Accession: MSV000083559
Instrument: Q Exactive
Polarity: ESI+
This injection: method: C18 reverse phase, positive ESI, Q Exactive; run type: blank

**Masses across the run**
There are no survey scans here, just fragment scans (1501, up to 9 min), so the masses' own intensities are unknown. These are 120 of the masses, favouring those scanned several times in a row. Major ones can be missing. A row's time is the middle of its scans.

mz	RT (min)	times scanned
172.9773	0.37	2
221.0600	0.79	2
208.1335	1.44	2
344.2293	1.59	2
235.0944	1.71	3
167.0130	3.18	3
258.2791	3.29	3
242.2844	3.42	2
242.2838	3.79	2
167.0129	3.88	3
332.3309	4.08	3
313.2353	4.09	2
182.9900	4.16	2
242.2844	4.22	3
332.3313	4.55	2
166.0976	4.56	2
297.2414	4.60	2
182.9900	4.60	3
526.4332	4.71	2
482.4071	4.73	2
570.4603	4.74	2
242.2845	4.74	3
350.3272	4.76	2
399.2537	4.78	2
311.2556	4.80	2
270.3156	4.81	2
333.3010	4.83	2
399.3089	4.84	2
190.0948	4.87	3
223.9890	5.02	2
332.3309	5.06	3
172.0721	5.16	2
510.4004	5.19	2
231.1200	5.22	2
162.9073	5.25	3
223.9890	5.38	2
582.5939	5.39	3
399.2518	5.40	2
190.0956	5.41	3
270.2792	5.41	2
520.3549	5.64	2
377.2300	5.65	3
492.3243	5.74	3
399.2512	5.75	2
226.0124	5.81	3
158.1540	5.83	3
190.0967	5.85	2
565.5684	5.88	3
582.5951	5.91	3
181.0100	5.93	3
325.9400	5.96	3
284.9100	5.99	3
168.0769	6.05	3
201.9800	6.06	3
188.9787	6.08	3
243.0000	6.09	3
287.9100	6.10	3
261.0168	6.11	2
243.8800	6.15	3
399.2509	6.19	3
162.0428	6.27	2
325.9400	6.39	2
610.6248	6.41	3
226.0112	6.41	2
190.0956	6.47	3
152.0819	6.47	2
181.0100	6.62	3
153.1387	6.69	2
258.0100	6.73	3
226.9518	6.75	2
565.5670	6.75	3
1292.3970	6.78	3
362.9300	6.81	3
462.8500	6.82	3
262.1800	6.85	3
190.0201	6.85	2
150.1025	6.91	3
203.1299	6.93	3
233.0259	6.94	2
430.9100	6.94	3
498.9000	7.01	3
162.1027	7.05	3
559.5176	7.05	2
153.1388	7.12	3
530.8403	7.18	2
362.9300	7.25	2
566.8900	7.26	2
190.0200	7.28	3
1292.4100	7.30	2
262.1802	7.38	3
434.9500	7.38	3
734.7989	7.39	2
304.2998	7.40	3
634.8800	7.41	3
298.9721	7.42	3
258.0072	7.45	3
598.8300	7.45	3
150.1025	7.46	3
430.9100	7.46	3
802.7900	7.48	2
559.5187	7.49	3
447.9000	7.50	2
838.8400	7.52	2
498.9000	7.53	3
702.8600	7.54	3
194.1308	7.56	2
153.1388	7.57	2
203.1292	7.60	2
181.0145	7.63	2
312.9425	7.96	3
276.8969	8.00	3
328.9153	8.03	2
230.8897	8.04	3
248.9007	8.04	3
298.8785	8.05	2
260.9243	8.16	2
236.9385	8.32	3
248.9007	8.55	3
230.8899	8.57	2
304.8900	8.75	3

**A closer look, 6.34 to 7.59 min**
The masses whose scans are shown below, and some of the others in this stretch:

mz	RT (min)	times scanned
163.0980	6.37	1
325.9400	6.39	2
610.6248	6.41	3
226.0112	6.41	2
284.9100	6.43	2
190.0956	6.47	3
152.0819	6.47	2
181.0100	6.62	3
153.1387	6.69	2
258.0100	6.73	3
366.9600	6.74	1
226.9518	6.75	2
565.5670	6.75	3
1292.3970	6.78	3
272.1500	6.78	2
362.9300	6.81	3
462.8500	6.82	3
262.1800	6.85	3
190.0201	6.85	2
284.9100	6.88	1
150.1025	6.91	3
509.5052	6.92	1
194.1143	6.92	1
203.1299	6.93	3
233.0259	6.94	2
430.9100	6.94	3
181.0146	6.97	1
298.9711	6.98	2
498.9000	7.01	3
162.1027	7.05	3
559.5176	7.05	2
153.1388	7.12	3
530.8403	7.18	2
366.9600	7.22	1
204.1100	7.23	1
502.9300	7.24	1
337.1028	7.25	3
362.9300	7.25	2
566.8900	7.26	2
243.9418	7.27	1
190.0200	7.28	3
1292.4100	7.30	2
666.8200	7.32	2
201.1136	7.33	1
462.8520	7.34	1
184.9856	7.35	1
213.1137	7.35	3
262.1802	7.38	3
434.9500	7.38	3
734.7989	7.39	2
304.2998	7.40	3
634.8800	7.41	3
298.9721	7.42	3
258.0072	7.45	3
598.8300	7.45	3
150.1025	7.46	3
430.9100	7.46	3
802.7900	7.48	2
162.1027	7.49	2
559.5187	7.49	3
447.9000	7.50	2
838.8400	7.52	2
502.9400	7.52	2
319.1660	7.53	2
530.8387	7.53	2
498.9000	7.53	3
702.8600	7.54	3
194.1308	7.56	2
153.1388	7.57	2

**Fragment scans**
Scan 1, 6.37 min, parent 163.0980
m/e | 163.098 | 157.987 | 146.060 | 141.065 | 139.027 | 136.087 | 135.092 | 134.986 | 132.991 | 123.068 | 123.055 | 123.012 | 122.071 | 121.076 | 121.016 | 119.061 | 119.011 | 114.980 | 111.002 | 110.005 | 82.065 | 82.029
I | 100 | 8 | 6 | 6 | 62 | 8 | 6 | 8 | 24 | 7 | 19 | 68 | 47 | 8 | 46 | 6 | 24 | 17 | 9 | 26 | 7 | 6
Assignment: Composition C8H11N4+; not identified further. This scan alone may not settle the call.

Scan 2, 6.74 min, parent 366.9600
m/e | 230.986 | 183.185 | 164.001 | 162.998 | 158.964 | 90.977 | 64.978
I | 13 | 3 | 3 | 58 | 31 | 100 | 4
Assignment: Likely inorganic or metal-containing ion.

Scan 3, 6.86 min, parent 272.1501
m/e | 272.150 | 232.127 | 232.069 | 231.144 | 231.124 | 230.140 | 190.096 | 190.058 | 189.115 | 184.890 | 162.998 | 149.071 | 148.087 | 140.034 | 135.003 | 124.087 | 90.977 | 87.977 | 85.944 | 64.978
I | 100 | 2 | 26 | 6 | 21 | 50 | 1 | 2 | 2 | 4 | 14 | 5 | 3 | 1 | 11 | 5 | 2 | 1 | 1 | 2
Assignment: Best ion formula, uncertain: C14H18N5O+. This ion alone may not settle the call.
Peak formulas, by exact mass: 272.150: C14H18N5O+ precursor; 231.124: C12H15N4O+; 230.140: C12H16N5+; 149.071: C8H9N2O+; 148.087: C8H10N3+; 124.087: C6H10N3+

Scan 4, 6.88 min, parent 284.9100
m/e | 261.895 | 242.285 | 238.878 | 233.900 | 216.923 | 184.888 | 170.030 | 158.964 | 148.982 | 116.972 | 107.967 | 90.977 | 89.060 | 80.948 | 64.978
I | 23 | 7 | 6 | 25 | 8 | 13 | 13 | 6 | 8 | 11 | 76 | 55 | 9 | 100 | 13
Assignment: Best ion formula, uncertain: C8HN2O4S3+. Much of the strong signal is not assigned to this ion.

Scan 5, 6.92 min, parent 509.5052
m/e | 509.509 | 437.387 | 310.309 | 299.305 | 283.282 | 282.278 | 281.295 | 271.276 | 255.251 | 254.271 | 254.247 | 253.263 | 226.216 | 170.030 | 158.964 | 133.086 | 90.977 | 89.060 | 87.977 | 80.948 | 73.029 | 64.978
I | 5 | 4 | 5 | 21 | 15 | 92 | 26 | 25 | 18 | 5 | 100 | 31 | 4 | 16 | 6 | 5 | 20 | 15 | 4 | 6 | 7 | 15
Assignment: [M+H]+ of C32H64N2O2; probably N-[2-(tetradecanoylamino)ethyl]hexadecanamide, CCCCCCCCCCCCCCCC(=O)NCCNC(=O)CCCCCCCCCCCCC or a near isomer.
Peak formulas, by exact mass: 509.509: C32H65N2O2+ precursor; 310.309: C20H40NO+; 299.305: C18H39N2O+; 282.278: C18H36NO+; 281.295: C18H37N2+; 271.276: C16H35N2O+; 254.247: C16H32NO+; 253.263: C16H33N2+; 73.029: C3H5O2+

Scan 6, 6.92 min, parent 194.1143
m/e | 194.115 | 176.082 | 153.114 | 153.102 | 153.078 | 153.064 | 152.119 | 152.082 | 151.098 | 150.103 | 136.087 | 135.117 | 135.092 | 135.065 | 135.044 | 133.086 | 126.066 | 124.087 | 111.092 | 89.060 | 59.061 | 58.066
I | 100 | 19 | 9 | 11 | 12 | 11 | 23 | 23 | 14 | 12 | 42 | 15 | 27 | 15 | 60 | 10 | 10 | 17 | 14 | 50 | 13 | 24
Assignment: Small ions: 135.117 C10H15+, 135.092 C8H11N2+, 89.060 C4H9O2+, 59.061 C2H7N2+, 58.066 C3H8N+. Often a marker: 89.060 (polyethylene glycol unit); isomers are possible.

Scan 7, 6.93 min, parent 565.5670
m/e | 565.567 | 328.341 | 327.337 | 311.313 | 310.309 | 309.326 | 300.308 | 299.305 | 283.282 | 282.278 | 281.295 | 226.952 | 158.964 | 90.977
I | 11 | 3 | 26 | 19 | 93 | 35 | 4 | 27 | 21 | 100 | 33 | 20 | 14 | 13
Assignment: [M+H]+ of C36H72N2O2; probably N-[2-(hexadecanoylamino)ethyl]octadecanamide, CCCCCCCCCCCCCCCCCC(=O)NCCNC(=O)CCCCCCCCCCCCCCC or a near isomer. Likely class: Fatty Acyls.
Peak formulas, by exact mass: 565.567: C36H73N2O2+ precursor; 327.337: C20H43N2O+; 310.309: C20H40NO+; 309.326: C20H41N2+; 299.305: C18H39N2O+; 282.278: C18H36NO+; 281.295: C18H37N2+

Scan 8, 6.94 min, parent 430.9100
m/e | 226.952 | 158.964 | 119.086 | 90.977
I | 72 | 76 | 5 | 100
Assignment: Likely salt cluster ion.

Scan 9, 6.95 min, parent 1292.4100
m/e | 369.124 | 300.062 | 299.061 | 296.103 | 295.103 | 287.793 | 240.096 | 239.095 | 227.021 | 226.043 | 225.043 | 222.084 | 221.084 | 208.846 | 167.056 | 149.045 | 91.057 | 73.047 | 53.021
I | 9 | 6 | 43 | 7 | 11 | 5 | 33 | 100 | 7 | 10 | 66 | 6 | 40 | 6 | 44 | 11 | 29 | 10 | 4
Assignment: Likely siloxane background ion.

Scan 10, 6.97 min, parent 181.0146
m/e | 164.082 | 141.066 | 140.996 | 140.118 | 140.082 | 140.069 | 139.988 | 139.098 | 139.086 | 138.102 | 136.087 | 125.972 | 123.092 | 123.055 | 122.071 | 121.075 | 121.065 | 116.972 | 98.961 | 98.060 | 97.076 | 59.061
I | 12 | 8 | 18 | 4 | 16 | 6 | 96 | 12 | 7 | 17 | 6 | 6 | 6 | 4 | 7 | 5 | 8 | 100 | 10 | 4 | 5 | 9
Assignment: Likely nickel adduct ion: NiC6H9N3+.

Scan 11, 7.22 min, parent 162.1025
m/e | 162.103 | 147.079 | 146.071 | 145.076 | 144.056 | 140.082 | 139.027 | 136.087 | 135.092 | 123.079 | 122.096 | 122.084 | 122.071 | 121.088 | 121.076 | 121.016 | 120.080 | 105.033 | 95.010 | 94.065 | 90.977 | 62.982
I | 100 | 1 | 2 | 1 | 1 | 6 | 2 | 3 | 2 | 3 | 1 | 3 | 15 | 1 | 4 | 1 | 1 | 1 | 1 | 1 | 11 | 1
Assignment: C9H12N3+; most likely C9H11N3 as [M+H]+. No structure assigned.
Peak formulas, by exact mass: 162.103: C9H12N3+ precursor; 146.071: C8H8N3+; 145.076: C9H9N2+; 136.087: C7H10N3+; 135.092: C8H11N2+; 123.079: C6H9N3+•; 122.096: C8H12N+; 122.084: C7H10N2+•; 122.071: C6H8N3+; 121.076: C7H9N2+; 94.065: C6H8N+

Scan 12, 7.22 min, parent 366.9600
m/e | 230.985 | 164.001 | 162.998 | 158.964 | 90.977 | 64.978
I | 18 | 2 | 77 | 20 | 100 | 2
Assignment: Likely inorganic or metal-containing ion.

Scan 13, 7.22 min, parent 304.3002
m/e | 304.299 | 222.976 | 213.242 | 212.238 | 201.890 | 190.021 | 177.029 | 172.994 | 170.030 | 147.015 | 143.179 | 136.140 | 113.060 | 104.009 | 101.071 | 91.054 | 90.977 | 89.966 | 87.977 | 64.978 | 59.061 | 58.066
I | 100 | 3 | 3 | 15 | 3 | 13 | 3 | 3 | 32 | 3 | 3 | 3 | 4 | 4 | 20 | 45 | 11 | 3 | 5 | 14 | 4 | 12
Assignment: [M]+ of C21H38N: Benzododecinium, CCCCCCCCCCCC[N+](C)(C)Cc1ccccc1, or an isomer much like it.

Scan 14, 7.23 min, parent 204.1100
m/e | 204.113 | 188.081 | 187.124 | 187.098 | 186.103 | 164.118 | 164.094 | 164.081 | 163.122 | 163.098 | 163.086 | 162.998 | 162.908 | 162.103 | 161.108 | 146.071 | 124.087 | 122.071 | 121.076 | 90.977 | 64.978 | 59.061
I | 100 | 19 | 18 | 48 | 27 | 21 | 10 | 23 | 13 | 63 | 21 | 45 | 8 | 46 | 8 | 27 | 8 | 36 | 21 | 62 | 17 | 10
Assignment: Small ions: 59.061 C2H7N2+.

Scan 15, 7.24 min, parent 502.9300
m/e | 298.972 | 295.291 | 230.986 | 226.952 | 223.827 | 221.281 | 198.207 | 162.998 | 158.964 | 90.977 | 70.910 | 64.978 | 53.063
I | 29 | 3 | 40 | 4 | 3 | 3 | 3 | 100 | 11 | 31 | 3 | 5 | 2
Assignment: Likely inorganic or metal-containing ion.

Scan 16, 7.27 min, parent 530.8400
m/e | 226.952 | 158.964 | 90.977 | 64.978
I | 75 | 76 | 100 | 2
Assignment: Likely salt cluster ion: C5H9O12Cl2Na7K+.

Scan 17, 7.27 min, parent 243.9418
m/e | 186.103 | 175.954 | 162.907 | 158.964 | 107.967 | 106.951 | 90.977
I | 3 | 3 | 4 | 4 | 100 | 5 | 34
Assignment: Likely inorganic or metal-containing ion.

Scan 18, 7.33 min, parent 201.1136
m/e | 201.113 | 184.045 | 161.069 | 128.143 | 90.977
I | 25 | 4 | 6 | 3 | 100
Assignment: Best ion formula, uncertain: C10H17O4+. May be an in-source fragment. Much of the strong signal is not assigned to this ion.

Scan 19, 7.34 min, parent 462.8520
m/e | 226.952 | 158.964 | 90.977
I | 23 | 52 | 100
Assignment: Likely salt cluster ion: C4H8O10Cl2Na6K+.

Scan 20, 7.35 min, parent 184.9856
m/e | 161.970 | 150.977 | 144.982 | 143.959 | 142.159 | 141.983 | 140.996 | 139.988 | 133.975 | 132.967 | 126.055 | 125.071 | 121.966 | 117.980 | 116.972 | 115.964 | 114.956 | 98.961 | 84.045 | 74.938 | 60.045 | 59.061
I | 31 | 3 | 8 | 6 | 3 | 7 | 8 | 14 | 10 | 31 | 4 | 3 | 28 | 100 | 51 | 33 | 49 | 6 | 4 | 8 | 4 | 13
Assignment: Likely inorganic or metal-containing ion.

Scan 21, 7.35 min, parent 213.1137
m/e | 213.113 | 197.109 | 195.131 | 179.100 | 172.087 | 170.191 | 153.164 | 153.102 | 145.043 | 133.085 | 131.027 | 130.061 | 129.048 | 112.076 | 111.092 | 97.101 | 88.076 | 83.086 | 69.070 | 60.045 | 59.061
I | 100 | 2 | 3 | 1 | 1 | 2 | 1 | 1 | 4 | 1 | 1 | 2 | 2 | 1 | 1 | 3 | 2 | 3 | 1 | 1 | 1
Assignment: Best ion formula, uncertain: C12H13N4+. This ion alone may not settle the call.

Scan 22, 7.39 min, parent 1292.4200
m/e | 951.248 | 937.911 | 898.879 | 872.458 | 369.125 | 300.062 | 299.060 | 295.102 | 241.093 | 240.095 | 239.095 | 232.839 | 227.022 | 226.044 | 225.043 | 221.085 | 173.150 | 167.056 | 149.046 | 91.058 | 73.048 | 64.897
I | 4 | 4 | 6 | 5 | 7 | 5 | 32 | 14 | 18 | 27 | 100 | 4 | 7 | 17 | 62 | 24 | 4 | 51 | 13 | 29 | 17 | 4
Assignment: Likely siloxane background ion.

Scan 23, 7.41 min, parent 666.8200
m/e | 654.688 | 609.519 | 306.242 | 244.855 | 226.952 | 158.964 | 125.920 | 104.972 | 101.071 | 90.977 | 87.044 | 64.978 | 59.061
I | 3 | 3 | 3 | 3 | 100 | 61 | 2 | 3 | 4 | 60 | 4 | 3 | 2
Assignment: Likely inorganic or metal-containing ion.

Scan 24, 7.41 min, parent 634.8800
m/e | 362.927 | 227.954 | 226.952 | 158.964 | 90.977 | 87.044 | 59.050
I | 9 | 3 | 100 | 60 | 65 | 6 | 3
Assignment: Likely salt cluster ion.

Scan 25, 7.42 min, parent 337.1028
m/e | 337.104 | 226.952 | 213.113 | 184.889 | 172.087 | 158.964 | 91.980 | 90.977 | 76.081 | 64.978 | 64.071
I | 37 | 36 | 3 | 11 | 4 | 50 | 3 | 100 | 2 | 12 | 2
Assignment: Best ion formula, uncertain: C18H18NaO5+. This ion alone may not settle the call. Much of the strong signal is not assigned to this ion.

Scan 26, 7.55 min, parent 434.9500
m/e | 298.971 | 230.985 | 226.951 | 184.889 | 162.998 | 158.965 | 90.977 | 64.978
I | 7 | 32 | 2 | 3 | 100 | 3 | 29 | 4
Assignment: Likely inorganic or metal-containing ion.

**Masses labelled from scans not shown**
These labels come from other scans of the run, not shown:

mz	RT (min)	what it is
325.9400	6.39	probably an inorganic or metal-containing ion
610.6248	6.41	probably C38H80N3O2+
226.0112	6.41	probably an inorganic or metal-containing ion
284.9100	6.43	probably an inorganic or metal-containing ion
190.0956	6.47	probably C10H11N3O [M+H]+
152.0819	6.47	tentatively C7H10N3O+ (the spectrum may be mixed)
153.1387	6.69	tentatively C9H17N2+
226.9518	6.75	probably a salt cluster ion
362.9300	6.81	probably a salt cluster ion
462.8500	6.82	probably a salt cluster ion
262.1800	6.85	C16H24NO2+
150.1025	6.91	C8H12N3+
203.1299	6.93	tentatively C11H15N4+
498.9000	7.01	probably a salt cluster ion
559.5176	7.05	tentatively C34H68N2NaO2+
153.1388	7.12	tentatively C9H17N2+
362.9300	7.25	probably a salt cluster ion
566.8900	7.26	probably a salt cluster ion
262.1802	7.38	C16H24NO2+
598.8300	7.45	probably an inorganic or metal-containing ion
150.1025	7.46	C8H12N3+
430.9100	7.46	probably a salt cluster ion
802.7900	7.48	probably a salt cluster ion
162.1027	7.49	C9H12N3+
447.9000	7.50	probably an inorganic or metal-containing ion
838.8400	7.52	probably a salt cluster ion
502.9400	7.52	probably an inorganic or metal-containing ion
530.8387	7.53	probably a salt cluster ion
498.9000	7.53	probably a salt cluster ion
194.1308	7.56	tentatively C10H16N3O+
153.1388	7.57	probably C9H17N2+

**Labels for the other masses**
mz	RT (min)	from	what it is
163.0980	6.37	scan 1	probably C8H11N4+
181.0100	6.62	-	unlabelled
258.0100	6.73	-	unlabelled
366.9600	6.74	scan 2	probably an inorganic or metal-containing ion
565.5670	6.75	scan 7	likely N-[2-(hexadecanoylamino)ethyl]octadecanamide or an isomer, C36H72N2O2 [M+H]+, usually a lab contaminant
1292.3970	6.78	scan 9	probably a siloxane background ion
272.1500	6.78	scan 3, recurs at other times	tentatively C14H18N5O+ (perhaps background, or a peak's tail)
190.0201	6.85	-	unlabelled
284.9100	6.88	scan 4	tentatively C8HN2O4S3+ (the spectrum may be mixed)
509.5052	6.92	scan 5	likely N-[2-(tetradecanoylamino)ethyl]hexadecanamide or an isomer, C32H64N2O2 [M+H]+, usually a lab contaminant
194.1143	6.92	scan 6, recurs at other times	unlabelled (perhaps background, or a peak's tail)
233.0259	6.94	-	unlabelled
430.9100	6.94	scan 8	probably a salt cluster ion
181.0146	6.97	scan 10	probably a nickel adduct ion
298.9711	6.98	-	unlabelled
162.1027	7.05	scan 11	probably C9H11N3 [M+H]+
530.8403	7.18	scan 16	probably a salt cluster ion
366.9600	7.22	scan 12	probably an inorganic or metal-containing ion
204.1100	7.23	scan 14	unlabelled
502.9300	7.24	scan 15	probably an inorganic or metal-containing ion
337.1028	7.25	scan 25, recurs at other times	tentatively C18H18NaO5+ (the spectrum may be mixed) (perhaps background, or a peak's tail)
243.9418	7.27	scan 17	probably an inorganic or metal-containing ion
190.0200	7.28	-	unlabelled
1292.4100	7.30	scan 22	probably a siloxane background ion
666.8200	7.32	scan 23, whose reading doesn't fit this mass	unlabelled
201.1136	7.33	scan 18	tentatively C10H17O4+ (the spectrum may be mixed)
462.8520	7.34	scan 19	probably a salt cluster ion
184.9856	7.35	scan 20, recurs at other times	probably an inorganic or metal-containing ion (perhaps background, or a peak's tail)
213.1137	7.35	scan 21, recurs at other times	tentatively C12H13N4+ (perhaps background, or a peak's tail)
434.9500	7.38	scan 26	probably an inorganic or metal-containing ion
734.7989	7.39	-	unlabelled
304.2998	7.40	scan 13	likely Benzododecinium or an isomer, C21H38N [M]+, usually a lab contaminant
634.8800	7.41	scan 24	probably a salt cluster ion
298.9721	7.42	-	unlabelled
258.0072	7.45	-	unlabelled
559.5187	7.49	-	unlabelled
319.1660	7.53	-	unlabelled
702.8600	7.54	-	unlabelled